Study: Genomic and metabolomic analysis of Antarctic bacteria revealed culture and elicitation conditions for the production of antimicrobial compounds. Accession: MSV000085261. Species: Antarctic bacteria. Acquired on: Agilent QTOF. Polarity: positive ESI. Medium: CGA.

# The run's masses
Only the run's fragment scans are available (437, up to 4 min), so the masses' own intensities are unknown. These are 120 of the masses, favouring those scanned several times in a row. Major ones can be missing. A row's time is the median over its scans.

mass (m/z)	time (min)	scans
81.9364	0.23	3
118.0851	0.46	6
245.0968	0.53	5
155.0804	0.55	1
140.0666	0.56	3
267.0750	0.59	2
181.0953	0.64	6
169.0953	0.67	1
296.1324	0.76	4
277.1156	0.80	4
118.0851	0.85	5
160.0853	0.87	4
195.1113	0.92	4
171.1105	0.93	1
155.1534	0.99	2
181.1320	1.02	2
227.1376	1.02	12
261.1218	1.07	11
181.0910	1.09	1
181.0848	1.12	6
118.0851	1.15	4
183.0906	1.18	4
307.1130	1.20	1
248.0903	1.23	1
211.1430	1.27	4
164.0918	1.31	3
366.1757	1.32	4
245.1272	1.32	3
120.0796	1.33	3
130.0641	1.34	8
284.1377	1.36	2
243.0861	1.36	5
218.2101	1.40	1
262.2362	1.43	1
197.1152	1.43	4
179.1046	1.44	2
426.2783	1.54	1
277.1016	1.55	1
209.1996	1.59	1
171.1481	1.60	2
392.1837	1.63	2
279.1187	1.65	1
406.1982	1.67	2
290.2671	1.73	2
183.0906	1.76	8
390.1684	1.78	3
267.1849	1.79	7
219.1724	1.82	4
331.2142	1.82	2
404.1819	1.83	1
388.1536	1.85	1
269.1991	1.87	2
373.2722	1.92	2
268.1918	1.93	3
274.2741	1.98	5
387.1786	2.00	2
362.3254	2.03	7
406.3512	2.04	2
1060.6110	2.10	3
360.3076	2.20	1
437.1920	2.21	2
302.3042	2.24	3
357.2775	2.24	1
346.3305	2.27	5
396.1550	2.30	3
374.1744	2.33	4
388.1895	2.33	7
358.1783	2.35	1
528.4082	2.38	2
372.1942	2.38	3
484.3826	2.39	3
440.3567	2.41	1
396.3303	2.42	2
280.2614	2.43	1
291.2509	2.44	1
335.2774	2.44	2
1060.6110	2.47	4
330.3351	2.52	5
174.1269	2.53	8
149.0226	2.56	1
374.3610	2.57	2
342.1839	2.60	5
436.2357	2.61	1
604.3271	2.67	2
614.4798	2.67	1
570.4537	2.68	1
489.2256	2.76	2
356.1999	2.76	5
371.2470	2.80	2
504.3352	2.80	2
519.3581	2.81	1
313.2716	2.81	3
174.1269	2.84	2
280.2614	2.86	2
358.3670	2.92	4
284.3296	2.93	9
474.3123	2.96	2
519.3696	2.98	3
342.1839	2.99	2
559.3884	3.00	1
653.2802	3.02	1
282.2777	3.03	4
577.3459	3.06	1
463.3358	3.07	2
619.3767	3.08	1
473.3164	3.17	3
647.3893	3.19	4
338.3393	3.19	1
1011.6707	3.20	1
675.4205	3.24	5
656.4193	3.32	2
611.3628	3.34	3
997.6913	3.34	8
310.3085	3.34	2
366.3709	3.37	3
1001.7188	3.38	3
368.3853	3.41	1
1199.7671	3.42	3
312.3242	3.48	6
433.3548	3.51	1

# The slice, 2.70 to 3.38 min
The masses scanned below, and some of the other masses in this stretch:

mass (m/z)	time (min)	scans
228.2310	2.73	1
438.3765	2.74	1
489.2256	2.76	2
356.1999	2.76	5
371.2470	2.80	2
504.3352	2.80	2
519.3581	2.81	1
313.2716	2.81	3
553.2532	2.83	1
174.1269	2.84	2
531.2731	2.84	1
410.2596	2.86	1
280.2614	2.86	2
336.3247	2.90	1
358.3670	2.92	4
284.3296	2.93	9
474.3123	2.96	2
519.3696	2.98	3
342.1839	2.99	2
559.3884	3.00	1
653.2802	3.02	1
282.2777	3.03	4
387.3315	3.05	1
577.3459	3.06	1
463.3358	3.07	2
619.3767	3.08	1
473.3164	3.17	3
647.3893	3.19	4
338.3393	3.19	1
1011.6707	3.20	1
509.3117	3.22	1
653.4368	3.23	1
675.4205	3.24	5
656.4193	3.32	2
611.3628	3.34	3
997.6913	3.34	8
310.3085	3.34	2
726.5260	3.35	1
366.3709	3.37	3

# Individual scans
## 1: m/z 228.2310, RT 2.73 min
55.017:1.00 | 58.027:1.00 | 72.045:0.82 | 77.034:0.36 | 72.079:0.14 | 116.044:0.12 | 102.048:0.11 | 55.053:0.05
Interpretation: Likely formula C14H29NO ([M+H]+, ion C14H30NO+). A better scan would help confirm this.
Annotated peaks:
  55.017: C3H3O+
  55.053: C4H7+ (loss of C10H23NO)
  58.027: C2H4NO+ (loss of C12H26)
  72.045: C3H6NO+ (loss of C11H24)
  72.079: C4H10N+ (loss of C10H20O)
Possible structures for C14H29NO [M+H]+ (probability):
  Tetradecanamide, CCCCCCCCCCCCCC(N)=O (0.16)
  NN-Dimethyllauramide, CCCCCCCCCCCC(=O)N(C)C (0.03)
  other (0.81)

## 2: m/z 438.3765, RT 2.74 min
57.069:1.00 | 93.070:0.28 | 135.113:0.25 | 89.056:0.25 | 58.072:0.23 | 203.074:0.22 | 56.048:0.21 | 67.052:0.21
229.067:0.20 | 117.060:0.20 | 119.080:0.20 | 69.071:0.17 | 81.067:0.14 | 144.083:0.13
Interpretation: The ion is C23H52NO6+. A better scan would help confirm this.

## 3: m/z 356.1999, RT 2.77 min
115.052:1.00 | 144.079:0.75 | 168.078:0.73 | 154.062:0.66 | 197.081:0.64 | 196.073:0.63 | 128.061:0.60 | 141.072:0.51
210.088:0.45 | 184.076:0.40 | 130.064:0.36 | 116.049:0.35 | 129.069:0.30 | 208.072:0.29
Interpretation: Low-mass fragments fit 116.049 C8H6N+. No formula scored well. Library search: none.

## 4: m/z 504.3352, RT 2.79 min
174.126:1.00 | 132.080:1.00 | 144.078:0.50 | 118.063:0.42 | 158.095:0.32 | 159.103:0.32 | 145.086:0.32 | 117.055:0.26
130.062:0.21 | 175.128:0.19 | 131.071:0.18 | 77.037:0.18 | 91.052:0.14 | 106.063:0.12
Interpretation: Low-mass fragments fit 132.080 C9H10N+. No formula scored well. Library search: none.

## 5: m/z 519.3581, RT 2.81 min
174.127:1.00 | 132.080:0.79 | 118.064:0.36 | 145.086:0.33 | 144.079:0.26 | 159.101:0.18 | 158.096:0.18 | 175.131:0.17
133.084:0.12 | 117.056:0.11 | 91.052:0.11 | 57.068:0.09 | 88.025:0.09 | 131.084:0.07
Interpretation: Low-mass fragments fit 158.096 C11H12N+, 57.068 C4H9+. No formula scored well. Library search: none.

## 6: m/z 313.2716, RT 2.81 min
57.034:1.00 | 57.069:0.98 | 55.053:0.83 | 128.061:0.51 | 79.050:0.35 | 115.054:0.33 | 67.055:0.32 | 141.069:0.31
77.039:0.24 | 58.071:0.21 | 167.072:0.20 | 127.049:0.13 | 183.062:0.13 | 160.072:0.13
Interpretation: The ion is C19H37O3+.
Annotated peaks:
  55.053: C4H7+
  57.034: C3H5O+
  57.069: C4H9+
  67.055: C5H7+
  77.039: C6H5+
Possible structures for C19H36O3 [M+H]+ (probability):
  Glycidyl Palmitate, CCCCCCCCCCCCCCCC(=O)OCC1CO1 (0.09)
  other (0.91)

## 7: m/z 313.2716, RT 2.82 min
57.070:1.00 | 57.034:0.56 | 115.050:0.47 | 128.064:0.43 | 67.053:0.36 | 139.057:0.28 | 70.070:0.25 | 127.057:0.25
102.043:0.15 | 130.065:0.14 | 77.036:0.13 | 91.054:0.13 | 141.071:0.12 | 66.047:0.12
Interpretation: Ion formula probably C19H37O3+.

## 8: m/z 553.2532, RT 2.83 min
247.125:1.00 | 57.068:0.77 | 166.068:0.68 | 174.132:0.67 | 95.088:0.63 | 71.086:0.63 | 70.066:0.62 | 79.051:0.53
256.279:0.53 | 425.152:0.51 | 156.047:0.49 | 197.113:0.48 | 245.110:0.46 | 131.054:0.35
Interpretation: Low-mass fragments fit 71.086 C5H11+, 70.066 C4H8N+, 57.068 C4H9+. No formula scored well. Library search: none.

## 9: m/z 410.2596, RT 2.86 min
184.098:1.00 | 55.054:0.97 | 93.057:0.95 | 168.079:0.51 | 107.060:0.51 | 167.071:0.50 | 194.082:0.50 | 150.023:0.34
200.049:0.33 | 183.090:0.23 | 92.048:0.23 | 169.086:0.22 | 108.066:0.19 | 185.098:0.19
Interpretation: Ion formula probably C25H36N3S+.
Annotated peaks:
  55.054: C4H7+
  92.048: C6H6N+
  107.060: C6H7N2+
  168.079: C12H10N+
  183.090: C12H11N2+

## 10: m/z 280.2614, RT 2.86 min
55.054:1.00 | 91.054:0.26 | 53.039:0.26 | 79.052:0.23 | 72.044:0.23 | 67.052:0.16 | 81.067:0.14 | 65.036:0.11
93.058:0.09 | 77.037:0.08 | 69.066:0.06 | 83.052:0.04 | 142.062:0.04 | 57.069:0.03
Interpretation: Likely formula C18H33NO ([M+H]+, ion C18H34NO+).
Annotated peaks:
  53.039: C4H5+
  55.054: C4H7+
  72.044: C3H6NO+
  77.037: C6H5+
  91.054: C7H7+

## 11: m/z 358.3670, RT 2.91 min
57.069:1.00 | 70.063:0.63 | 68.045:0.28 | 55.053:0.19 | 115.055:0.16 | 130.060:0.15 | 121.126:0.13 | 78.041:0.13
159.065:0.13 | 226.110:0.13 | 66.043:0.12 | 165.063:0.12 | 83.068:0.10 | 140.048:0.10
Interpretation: Tentatively Butyl stearate, CCCCCCCCCCCCCCCCCC(=O)OCCCC or a related isomer (C22H44O2, [M+NH4]+). Some main peaks are unassigned, so the spectrum may be mixed.

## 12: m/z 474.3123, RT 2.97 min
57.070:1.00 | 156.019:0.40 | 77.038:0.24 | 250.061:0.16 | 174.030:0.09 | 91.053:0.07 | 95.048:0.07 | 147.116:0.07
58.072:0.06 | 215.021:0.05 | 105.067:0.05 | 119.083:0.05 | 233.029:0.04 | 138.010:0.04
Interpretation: Ion formula probably C28H45NO3P+. Class: Benzene and substituted derivatives.
Annotated peaks:
  57.070: C4H9+
  77.038: C6H5+
  91.053: C7H7+
  147.116: C11H15+
  174.030: C6H9NO3P+
  250.061: C12H13NO3P+
Possible structures for C28H44NO3P [M+H]+ (probability):
  CC(C)(C)c1ccc(OP(N)(=O)Oc2ccc(C(C)(C)C)cc2C(C)(C)C)c(C(C)(C)C)c1 (in silico) (0.15)
  other (0.85)

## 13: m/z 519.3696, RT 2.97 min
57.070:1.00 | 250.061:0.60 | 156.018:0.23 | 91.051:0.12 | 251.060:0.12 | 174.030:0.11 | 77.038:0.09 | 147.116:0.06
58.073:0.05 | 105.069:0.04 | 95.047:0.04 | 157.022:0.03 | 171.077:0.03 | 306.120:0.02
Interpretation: Low-mass fragments fit 147.116 C11H15+, 57.070 C4H9+. No formula scored well. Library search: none.

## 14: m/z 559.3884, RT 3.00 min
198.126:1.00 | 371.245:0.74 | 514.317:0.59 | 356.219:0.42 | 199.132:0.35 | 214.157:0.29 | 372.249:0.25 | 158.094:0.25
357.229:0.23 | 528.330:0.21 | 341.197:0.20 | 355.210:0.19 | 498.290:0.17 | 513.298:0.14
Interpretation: No formula scored well. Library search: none.

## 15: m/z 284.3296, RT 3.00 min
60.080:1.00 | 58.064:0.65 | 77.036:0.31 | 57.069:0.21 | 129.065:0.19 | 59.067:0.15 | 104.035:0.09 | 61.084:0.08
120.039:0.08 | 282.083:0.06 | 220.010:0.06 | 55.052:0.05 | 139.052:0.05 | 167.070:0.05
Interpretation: The ion is C19H42N+. Class: Organonitrogen compounds. A better scan would help confirm this.
Annotated peaks:
  57.069: C4H9+
  58.064: C3H8N+
  60.080: C3H10N+

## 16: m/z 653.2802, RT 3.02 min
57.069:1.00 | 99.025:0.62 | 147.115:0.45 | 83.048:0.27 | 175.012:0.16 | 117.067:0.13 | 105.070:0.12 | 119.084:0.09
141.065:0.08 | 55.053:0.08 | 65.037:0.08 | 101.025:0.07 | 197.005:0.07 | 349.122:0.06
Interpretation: C36H40F3N2O6+ fits the precursor's mass; [M+H]+ of C36H39F3N2O6. Structure not assigned.
Annotated peaks:
  55.053: C4H7+
  57.069: C4H9+
  65.037: C5H5+
  83.048: C5H7O+
  117.067: C4H9N2O2+
  119.084: C9H11+
  147.115: C11H15+

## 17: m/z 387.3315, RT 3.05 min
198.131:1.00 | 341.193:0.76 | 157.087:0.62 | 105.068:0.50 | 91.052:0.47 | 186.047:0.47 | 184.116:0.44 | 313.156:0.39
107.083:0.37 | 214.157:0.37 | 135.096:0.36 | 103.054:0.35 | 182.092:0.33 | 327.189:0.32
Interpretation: The ion is C23H44N2NaO+. Another ion of the same compound would help confirm this. Some main peaks are unassigned, so the spectrum may be mixed.

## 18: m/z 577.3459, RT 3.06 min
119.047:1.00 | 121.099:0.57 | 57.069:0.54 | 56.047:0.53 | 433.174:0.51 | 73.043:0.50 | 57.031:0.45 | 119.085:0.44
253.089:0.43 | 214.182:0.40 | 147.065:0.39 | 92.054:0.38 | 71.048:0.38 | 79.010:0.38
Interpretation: Low-mass fragments fit 57.069 C4H9+. No formula scored well. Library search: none.

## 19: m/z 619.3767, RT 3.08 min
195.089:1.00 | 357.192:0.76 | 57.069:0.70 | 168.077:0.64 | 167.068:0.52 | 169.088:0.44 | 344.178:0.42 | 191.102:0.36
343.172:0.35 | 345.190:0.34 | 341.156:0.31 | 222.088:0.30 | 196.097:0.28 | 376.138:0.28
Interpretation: Low-mass fragments fit 57.069 C4H9+. No formula scored well. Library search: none.

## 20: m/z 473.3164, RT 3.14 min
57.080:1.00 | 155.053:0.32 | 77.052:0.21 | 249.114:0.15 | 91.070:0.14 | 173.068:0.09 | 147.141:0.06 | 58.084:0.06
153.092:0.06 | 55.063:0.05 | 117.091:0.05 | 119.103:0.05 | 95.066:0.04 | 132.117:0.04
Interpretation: The ion is C29H46O3P+. A better scan would help confirm this. Some main peaks are unassigned, so the spectrum may be mixed.

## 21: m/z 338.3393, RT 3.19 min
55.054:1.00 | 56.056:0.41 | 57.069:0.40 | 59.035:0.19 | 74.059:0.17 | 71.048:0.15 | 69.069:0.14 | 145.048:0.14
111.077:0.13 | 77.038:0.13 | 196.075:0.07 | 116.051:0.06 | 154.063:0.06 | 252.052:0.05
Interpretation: Tentatively the lipid FA 22:1 amide (C22H43NO, [M+H]+).
Annotated peaks:
  55.054: C4H7+
  57.069: C4H9+
  69.069: C5H9+
  71.048: C4H7O+
  74.059: C3H8NO+
  77.038: C6H5+

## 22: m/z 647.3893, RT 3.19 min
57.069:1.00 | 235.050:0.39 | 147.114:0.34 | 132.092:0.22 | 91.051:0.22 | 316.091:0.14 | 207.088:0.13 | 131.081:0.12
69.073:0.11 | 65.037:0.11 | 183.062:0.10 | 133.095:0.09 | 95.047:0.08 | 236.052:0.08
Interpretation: Low-mass fragments fit 57.069 C4H9+. No formula scored well. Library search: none.

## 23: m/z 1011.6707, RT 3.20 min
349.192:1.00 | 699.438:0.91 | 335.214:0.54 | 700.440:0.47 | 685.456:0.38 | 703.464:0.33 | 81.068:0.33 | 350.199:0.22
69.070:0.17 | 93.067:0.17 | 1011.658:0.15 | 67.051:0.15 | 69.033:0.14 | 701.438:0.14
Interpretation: Ion formula probably C57H96NaO13+.
Annotated peaks:
  69.033: C4H5O+
  69.070: C5H9+

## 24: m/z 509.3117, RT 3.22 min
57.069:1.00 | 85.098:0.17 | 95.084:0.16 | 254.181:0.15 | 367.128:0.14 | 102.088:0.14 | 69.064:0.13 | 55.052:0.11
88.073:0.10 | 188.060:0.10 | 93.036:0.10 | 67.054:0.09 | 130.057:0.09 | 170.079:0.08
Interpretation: Likely formula C30H47O3P ([M+Na]+, ion C30H47NaO3P+). Class: Benzene and substituted derivatives. Another ion of the same compound would help confirm this.
Annotated peaks:
  57.069: C4H9+
  67.054: C5H7+

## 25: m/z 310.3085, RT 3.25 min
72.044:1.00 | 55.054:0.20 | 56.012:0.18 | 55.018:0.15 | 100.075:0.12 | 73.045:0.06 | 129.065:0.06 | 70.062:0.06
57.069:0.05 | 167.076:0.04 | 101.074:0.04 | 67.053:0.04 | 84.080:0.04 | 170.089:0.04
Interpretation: Tentatively the lipid FA 18:1 amide of dimethylamine (C20H39NO, [M+H]+).
Annotated peaks:
  55.018: C3H3O+
  55.054: C4H7+
  56.012: C2H2NO+
  57.069: C4H9+
  72.044: C3H6NO+
  100.075: C5H10NO+

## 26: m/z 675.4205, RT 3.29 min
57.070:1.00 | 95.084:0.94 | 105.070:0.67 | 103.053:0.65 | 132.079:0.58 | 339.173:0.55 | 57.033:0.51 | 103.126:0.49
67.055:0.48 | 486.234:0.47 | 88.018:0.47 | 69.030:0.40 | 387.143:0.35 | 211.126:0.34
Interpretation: Low-mass fragments fit 67.055 C5H7+, 57.070 C4H9+, 57.033 C3H5O+. No formula scored well. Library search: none.

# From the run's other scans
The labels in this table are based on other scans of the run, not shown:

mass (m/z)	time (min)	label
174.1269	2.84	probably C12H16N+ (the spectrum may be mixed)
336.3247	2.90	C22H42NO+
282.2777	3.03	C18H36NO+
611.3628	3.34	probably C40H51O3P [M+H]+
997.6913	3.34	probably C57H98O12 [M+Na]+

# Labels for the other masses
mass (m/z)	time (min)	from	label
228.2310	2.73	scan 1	probably C14H29NO [M+H]+
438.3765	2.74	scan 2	probably C23H52NO6+
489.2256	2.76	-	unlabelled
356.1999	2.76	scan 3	unlabelled
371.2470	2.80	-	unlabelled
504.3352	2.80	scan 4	unlabelled
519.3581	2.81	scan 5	unlabelled
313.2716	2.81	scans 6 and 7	C19H37O3+
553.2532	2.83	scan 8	unlabelled
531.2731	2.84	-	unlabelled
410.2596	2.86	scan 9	tentatively C25H36N3S+
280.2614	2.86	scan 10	probably C18H33NO [M+H]+
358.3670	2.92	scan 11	tentatively Butyl stearate or an isomer, C22H44O2 [M+NH4]+ (the spectrum may be mixed)
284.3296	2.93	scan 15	probably C19H42N+
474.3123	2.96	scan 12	tentatively C28H45NO3P+
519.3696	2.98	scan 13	unlabelled
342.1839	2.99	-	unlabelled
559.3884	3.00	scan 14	unlabelled
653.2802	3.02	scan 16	probably C36H39F3N2O6 [M+H]+
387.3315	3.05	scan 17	probably C23H44N2NaO+ (the spectrum may be mixed)
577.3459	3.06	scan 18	unlabelled
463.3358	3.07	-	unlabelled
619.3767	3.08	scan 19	unlabelled
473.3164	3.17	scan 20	probably C29H46O3P+ (the spectrum may be mixed)
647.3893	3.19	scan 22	unlabelled
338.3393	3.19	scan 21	tentatively FA 22:1 amide, C22H43NO [M+H]+, usually a lab contaminant
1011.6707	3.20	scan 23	tentatively C57H96NaO13+
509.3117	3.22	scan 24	probably C30H47O3P [M+Na]+
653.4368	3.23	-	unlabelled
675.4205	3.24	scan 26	unlabelled
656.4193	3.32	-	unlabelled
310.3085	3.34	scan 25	tentatively FA 18:1 amide of dimethylamine, C20H39NO [M+H]+, usually a lab contaminant
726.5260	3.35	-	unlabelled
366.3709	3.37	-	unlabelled